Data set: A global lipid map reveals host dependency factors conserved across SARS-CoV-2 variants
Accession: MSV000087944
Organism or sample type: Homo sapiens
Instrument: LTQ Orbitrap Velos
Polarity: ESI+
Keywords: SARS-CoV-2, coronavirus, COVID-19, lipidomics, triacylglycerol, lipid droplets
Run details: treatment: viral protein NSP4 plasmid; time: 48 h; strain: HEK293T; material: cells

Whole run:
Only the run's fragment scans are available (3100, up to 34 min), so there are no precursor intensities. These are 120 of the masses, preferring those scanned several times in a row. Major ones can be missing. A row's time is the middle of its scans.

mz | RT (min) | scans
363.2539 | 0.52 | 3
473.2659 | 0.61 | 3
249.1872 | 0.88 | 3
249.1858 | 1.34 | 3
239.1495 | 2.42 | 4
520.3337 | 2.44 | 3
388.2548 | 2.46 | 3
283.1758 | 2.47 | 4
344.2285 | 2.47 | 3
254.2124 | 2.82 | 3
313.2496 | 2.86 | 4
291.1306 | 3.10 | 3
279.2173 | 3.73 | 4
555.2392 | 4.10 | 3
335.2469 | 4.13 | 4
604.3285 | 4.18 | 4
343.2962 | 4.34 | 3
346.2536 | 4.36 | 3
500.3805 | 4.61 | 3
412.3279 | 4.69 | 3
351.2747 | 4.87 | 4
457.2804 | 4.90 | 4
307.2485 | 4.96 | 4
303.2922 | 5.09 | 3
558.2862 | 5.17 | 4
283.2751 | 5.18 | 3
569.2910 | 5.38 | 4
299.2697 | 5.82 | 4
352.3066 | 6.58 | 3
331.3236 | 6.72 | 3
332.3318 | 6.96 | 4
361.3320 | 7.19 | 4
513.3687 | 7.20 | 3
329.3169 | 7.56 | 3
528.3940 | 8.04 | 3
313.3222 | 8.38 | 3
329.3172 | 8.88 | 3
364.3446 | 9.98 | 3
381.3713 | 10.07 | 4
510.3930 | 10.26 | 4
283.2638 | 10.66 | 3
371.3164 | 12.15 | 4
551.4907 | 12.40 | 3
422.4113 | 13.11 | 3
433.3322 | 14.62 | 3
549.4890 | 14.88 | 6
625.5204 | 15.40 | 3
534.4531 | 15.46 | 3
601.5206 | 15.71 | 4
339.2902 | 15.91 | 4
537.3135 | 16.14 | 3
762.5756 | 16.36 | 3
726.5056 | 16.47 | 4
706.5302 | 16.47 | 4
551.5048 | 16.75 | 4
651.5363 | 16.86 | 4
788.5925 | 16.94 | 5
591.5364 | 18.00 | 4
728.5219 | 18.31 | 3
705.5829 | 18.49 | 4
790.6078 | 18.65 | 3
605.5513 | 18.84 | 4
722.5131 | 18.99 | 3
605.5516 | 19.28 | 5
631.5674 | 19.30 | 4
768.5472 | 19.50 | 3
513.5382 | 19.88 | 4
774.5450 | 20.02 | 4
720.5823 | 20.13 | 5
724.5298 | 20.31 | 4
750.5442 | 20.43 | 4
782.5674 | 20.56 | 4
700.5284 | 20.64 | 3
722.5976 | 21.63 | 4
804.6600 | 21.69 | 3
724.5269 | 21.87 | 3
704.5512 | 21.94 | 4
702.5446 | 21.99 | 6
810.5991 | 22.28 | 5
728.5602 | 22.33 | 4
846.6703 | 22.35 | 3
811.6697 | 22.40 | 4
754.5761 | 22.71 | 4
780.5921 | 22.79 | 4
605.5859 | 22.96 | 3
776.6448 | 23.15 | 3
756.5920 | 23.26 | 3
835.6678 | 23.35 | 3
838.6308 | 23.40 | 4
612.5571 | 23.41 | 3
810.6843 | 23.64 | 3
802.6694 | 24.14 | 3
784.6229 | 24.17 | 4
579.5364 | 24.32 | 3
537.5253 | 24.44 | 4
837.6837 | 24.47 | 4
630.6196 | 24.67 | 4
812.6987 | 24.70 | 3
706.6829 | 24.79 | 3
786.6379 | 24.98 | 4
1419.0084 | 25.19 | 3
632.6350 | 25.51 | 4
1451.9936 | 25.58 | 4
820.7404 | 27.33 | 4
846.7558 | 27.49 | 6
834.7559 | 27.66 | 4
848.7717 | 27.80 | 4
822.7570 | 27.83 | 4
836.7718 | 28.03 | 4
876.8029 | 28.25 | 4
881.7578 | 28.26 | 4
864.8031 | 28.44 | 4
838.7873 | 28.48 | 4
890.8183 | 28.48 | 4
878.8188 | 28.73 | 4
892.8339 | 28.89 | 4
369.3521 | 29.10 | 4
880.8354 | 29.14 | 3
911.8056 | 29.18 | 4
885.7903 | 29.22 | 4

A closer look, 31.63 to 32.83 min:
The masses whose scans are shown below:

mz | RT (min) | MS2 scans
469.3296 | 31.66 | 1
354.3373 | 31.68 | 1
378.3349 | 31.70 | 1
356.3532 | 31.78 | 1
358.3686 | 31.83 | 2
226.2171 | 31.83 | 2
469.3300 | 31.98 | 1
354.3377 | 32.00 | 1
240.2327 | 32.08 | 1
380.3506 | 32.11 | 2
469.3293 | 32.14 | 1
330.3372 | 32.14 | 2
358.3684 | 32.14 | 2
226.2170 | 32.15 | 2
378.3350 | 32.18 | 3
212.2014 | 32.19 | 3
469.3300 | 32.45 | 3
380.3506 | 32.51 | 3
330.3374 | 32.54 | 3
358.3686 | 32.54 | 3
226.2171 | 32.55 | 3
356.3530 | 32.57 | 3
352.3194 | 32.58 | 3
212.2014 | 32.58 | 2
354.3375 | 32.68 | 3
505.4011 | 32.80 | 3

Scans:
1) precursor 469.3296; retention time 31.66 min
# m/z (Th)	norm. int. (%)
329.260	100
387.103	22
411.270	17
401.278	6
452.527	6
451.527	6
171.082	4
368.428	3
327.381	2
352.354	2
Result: Best ion formula, uncertain: C28H46NaO4+. This scan alone may not settle the call. Much of the strong signal is not assigned to this ion.

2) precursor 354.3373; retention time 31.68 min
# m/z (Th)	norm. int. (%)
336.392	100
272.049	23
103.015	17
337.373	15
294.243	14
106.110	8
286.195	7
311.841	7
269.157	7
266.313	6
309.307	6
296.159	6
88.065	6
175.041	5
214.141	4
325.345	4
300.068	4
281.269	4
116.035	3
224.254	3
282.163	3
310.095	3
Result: Best ion formula, uncertain: C22H44NO2+. This scan alone may not settle the call. Much of the strong signal is not assigned to this ion.

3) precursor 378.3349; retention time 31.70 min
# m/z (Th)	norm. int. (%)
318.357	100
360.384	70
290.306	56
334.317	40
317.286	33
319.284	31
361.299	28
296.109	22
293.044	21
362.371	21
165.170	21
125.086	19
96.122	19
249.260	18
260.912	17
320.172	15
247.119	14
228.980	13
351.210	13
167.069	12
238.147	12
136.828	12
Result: Ion formula C22H45NNaO2+; adduct and structure open. This ion alone may not settle the call. Much of the strong signal is not assigned to this ion.

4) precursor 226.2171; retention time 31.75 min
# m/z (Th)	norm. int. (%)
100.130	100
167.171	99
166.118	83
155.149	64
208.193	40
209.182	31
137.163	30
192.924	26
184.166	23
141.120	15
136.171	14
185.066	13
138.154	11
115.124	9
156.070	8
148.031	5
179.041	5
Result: Best ion formula, uncertain: C14H28NO+. This scan alone may not settle the call. Much of the strong signal is not assigned to this ion.

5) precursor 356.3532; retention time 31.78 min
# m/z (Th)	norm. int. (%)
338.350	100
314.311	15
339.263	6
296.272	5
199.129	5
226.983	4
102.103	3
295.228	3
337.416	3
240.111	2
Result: Best ion formula, uncertain: C22H46NO2+. Much of the strong signal is not assigned to this ion.

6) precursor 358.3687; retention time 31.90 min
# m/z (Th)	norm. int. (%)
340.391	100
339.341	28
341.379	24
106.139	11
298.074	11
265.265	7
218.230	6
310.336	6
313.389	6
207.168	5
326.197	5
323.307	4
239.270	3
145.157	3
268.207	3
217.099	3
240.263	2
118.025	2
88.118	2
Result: Best ion formula, uncertain: C22H48NO2+. Much of the strong signal is not assigned to this ion.

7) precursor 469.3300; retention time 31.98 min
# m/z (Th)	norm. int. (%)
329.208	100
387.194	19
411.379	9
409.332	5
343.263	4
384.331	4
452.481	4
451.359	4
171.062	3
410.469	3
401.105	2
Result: Best ion formula, uncertain: C28H46NaO4+. This scan alone may not settle the call.

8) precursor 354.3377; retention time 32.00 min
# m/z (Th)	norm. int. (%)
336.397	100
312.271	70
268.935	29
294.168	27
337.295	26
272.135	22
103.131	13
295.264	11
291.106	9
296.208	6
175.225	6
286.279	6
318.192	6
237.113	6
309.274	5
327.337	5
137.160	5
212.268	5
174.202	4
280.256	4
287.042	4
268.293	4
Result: Best ion formula, uncertain: C22H44NO2+. This scan alone may not settle the call. Much of the strong signal is not assigned to this ion.

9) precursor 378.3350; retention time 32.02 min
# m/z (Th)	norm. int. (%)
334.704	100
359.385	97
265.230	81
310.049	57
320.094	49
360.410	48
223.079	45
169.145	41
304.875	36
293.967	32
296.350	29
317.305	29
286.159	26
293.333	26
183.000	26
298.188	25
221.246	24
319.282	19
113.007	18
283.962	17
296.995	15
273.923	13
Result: Best ion formula, uncertain: C22H45NNaO2+. This ion alone may not settle the call. Much of the strong signal is not assigned to this ion.

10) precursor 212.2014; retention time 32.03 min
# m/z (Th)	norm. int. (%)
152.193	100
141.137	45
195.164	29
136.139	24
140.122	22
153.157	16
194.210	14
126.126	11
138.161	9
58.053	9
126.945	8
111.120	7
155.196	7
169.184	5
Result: Best ion formula, uncertain: C13H26NO+. This scan alone may not settle the call. Much of the strong signal is not assigned to this ion.

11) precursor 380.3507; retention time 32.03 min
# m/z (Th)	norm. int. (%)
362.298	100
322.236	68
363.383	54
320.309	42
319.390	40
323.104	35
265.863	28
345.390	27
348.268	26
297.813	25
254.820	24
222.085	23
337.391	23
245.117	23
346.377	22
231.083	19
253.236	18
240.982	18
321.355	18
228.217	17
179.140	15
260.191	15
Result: Ion formula C22H47NNaO2+; adduct and structure open. This ion alone may not settle the call.

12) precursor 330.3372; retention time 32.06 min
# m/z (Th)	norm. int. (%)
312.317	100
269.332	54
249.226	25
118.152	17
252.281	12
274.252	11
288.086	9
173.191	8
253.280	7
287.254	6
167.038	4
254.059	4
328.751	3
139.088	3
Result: Ion formula C20H44NO2+; adduct and structure open. Much of the strong signal is not assigned to this ion.

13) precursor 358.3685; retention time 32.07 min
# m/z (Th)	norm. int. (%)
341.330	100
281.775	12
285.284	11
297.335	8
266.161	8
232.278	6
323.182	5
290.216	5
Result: Ion formula C22H48NO2+; adduct and structure open.

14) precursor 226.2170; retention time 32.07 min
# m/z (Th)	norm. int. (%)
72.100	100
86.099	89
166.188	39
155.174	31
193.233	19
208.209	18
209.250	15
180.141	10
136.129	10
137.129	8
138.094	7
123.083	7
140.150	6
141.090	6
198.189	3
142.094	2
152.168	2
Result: Best ion formula, uncertain: C14H28NO+. This scan alone may not settle the call. Much of the strong signal is not assigned to this ion.

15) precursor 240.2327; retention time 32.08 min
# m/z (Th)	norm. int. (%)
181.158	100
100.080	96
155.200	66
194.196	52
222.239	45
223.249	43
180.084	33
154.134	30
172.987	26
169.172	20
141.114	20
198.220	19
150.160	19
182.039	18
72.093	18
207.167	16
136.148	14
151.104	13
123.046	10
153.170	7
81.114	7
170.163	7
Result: Best ion formula, uncertain: C15H30NO+. Much of the strong signal is not assigned to this ion.

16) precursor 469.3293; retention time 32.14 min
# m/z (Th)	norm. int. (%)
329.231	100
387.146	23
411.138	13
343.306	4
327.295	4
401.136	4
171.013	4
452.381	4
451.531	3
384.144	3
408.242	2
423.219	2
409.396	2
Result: Best ion formula, uncertain: C28H46NaO4+. This scan alone may not settle the call. Much of the strong signal is not assigned to this ion.

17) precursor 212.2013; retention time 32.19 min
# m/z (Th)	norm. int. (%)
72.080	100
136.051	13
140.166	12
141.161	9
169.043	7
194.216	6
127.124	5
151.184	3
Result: Ion formula C13H26NO+; adduct and structure open.
Fragment ions: 72.080 C4H10N+ loss of C9H16O

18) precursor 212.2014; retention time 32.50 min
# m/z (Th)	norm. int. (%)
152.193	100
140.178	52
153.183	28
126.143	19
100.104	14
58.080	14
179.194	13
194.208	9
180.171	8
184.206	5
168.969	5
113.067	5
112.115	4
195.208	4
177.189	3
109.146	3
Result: Best ion formula, uncertain: C13H26NO+. Much of the strong signal is not assigned to this ion.

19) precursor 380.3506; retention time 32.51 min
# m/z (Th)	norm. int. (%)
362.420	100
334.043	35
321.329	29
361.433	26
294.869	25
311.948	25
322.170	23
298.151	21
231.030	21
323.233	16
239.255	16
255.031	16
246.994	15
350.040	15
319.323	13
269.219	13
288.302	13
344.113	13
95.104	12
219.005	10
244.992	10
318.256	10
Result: Best ion formula, uncertain: C22H47NNaO2+. This ion alone may not settle the call. Much of the strong signal is not assigned to this ion.

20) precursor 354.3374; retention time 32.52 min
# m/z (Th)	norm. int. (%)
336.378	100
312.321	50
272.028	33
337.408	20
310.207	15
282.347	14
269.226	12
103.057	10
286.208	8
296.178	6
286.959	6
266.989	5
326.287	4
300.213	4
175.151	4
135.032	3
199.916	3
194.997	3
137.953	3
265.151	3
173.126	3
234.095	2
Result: Ion formula C22H44NO2+; adduct and structure open. This scan alone may not settle the call. Much of the strong signal is not assigned to this ion.

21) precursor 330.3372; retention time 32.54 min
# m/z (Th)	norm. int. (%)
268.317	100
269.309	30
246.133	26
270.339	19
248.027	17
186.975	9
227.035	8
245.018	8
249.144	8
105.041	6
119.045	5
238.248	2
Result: Best ion formula, uncertain: C20H44NO2+. Much of the strong signal is not assigned to this ion.

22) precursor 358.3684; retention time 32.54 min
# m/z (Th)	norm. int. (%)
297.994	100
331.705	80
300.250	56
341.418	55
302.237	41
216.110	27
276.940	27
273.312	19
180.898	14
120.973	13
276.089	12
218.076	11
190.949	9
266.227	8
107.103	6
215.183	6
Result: Best ion formula, uncertain: C22H48NO2+.

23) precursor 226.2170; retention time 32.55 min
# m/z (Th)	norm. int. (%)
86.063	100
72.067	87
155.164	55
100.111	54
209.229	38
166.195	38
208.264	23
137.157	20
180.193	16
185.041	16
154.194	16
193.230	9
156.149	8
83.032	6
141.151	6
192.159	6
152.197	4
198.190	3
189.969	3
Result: Best ion formula, uncertain: C14H28NO+. This scan alone may not settle the call. Much of the strong signal is not assigned to this ion.

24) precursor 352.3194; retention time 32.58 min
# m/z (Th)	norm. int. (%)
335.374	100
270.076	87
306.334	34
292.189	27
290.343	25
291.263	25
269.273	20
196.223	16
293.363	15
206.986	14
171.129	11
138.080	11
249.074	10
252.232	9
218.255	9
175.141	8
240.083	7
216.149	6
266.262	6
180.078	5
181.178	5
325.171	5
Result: Best ion formula, uncertain: C20H43NNaO2+. This ion alone may not settle the call. Much of the strong signal is not assigned to this ion.

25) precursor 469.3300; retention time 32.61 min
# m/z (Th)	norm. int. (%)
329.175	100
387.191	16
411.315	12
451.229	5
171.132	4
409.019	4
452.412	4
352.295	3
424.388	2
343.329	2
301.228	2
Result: Best ion formula, uncertain: C28H46NaO4+. This scan alone may not settle the call.

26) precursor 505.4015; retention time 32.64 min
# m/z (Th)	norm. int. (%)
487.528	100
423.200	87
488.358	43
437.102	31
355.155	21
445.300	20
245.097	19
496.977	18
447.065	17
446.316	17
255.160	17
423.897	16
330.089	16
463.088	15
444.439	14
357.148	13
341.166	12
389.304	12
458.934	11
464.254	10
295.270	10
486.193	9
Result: Best ion formula, uncertain: C30H53N2O4+. This scan alone may not settle the call. Much of the strong signal is not assigned to this ion.

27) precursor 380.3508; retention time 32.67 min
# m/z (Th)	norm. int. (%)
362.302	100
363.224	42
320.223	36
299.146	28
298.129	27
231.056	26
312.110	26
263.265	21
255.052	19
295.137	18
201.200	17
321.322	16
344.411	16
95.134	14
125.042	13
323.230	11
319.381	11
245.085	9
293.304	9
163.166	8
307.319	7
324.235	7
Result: Ion formula C22H47NNaO2+; adduct and structure open. This ion alone may not settle the call. Much of the strong signal is not assigned to this ion.

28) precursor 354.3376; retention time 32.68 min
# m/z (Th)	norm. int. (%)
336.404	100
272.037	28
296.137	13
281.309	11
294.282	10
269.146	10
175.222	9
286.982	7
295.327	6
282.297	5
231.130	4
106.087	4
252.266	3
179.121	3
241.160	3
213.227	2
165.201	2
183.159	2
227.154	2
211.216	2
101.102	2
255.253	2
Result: Best ion formula, uncertain: C22H44NO2+. Much of the strong signal is not assigned to this ion.

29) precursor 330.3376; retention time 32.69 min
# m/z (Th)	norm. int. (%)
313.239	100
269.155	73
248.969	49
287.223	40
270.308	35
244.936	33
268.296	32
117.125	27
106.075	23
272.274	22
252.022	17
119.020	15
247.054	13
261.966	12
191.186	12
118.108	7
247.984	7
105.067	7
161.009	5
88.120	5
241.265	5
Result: Best ion formula, uncertain: C20H44NO2+. Much of the strong signal is not assigned to this ion.

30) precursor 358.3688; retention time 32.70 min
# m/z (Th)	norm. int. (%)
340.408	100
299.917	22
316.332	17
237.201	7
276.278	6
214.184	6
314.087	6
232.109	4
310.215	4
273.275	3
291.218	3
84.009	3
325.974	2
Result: Best ion formula, uncertain: C22H48NO2+. Much of the strong signal is not assigned to this ion.

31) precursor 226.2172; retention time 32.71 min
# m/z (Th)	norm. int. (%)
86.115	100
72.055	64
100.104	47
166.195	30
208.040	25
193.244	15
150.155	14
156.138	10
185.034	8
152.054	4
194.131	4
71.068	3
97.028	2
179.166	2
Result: Best ion formula, uncertain: C14H28NO+. This scan alone may not settle the call. Much of the strong signal is not assigned to this ion.

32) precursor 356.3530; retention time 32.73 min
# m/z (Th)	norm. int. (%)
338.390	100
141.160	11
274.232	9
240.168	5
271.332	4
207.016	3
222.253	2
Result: Ion formula C22H46NO2+; adduct and structure open. Much of the strong signal is not assigned to this ion.

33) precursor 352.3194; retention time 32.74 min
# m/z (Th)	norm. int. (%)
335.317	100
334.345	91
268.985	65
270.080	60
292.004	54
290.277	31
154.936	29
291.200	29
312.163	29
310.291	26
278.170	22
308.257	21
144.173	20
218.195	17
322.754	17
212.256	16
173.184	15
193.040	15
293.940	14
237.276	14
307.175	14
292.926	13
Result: Best ion formula, uncertain: C20H43NNaO2+. This ion alone may not settle the call. Much of the strong signal is not assigned to this ion.

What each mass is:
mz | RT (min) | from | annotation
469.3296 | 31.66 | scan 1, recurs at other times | tentatively C28H46NaO4+ (the spectrum may be mixed) (perhaps background, or a peak's tail)
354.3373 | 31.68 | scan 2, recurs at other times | tentatively C22H44NO2+ (the spectrum may be mixed) (perhaps background, or a peak's tail)
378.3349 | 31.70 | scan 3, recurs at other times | probably C22H45NNaO2+ (the spectrum may be mixed) (perhaps background, or a peak's tail)
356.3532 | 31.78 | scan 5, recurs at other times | tentatively C22H46NO2+ (the spectrum may be mixed) (perhaps background, or a peak's tail)
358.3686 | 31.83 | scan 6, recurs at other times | tentatively C22H48NO2+ (the spectrum may be mixed) (perhaps background, or a peak's tail)
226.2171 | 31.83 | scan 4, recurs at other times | tentatively C14H28NO+ (the spectrum may be mixed) (perhaps background, or a peak's tail)
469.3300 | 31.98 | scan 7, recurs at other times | tentatively C28H46NaO4+ (perhaps background, or a peak's tail)
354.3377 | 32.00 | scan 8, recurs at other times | tentatively C22H44NO2+ (the spectrum may be mixed) (perhaps background, or a peak's tail)
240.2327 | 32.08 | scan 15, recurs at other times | tentatively C15H30NO+ (the spectrum may be mixed) (perhaps background, or a peak's tail)
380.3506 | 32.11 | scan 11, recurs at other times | probably C22H47NNaO2+ (perhaps background, or a peak's tail)
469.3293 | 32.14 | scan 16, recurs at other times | tentatively C28H46NaO4+ (the spectrum may be mixed) (perhaps background, or a peak's tail)
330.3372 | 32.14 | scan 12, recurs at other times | probably C20H44NO2+ (the spectrum may be mixed) (perhaps background, or a peak's tail)
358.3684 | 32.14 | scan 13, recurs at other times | probably C22H48NO2+ (perhaps background, or a peak's tail)
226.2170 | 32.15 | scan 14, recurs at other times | tentatively C14H28NO+ (the spectrum may be mixed) (perhaps background, or a peak's tail)
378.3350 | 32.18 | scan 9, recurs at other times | tentatively C22H45NNaO2+ (the spectrum may be mixed) (perhaps background, or a peak's tail)
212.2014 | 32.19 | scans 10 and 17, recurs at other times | tentatively C13H26NO+ (the spectrum may be mixed) (perhaps background, or a peak's tail)
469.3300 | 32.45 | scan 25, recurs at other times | tentatively C28H46NaO4+ (perhaps background, or a peak's tail)
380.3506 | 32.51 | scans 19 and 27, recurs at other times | tentatively C22H47NNaO2+ (the spectrum may be mixed) (perhaps background, or a peak's tail)
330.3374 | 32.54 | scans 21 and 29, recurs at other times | tentatively C20H44NO2+ (the spectrum may be mixed) (perhaps background, or a peak's tail)
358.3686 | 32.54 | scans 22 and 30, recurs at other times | tentatively C22H48NO2+ (perhaps background, or a peak's tail)
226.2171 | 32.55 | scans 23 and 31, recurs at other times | tentatively C14H28NO+ (the spectrum may be mixed) (perhaps background, or a peak's tail)
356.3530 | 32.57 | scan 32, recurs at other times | probably C22H46NO2+ (the spectrum may be mixed) (perhaps background, or a peak's tail)
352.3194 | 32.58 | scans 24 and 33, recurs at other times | tentatively C20H43NNaO2+ (the spectrum may be mixed) (perhaps background, or a peak's tail)
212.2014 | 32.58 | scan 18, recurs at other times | tentatively C13H26NO+ (the spectrum may be mixed) (perhaps background, or a peak's tail)
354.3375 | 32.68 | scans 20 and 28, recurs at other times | probably C22H44NO2+ (the spectrum may be mixed) (perhaps background, or a peak's tail)
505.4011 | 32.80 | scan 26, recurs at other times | tentatively C30H53N2O4+ (the spectrum may be mixed) (perhaps background, or a peak's tail)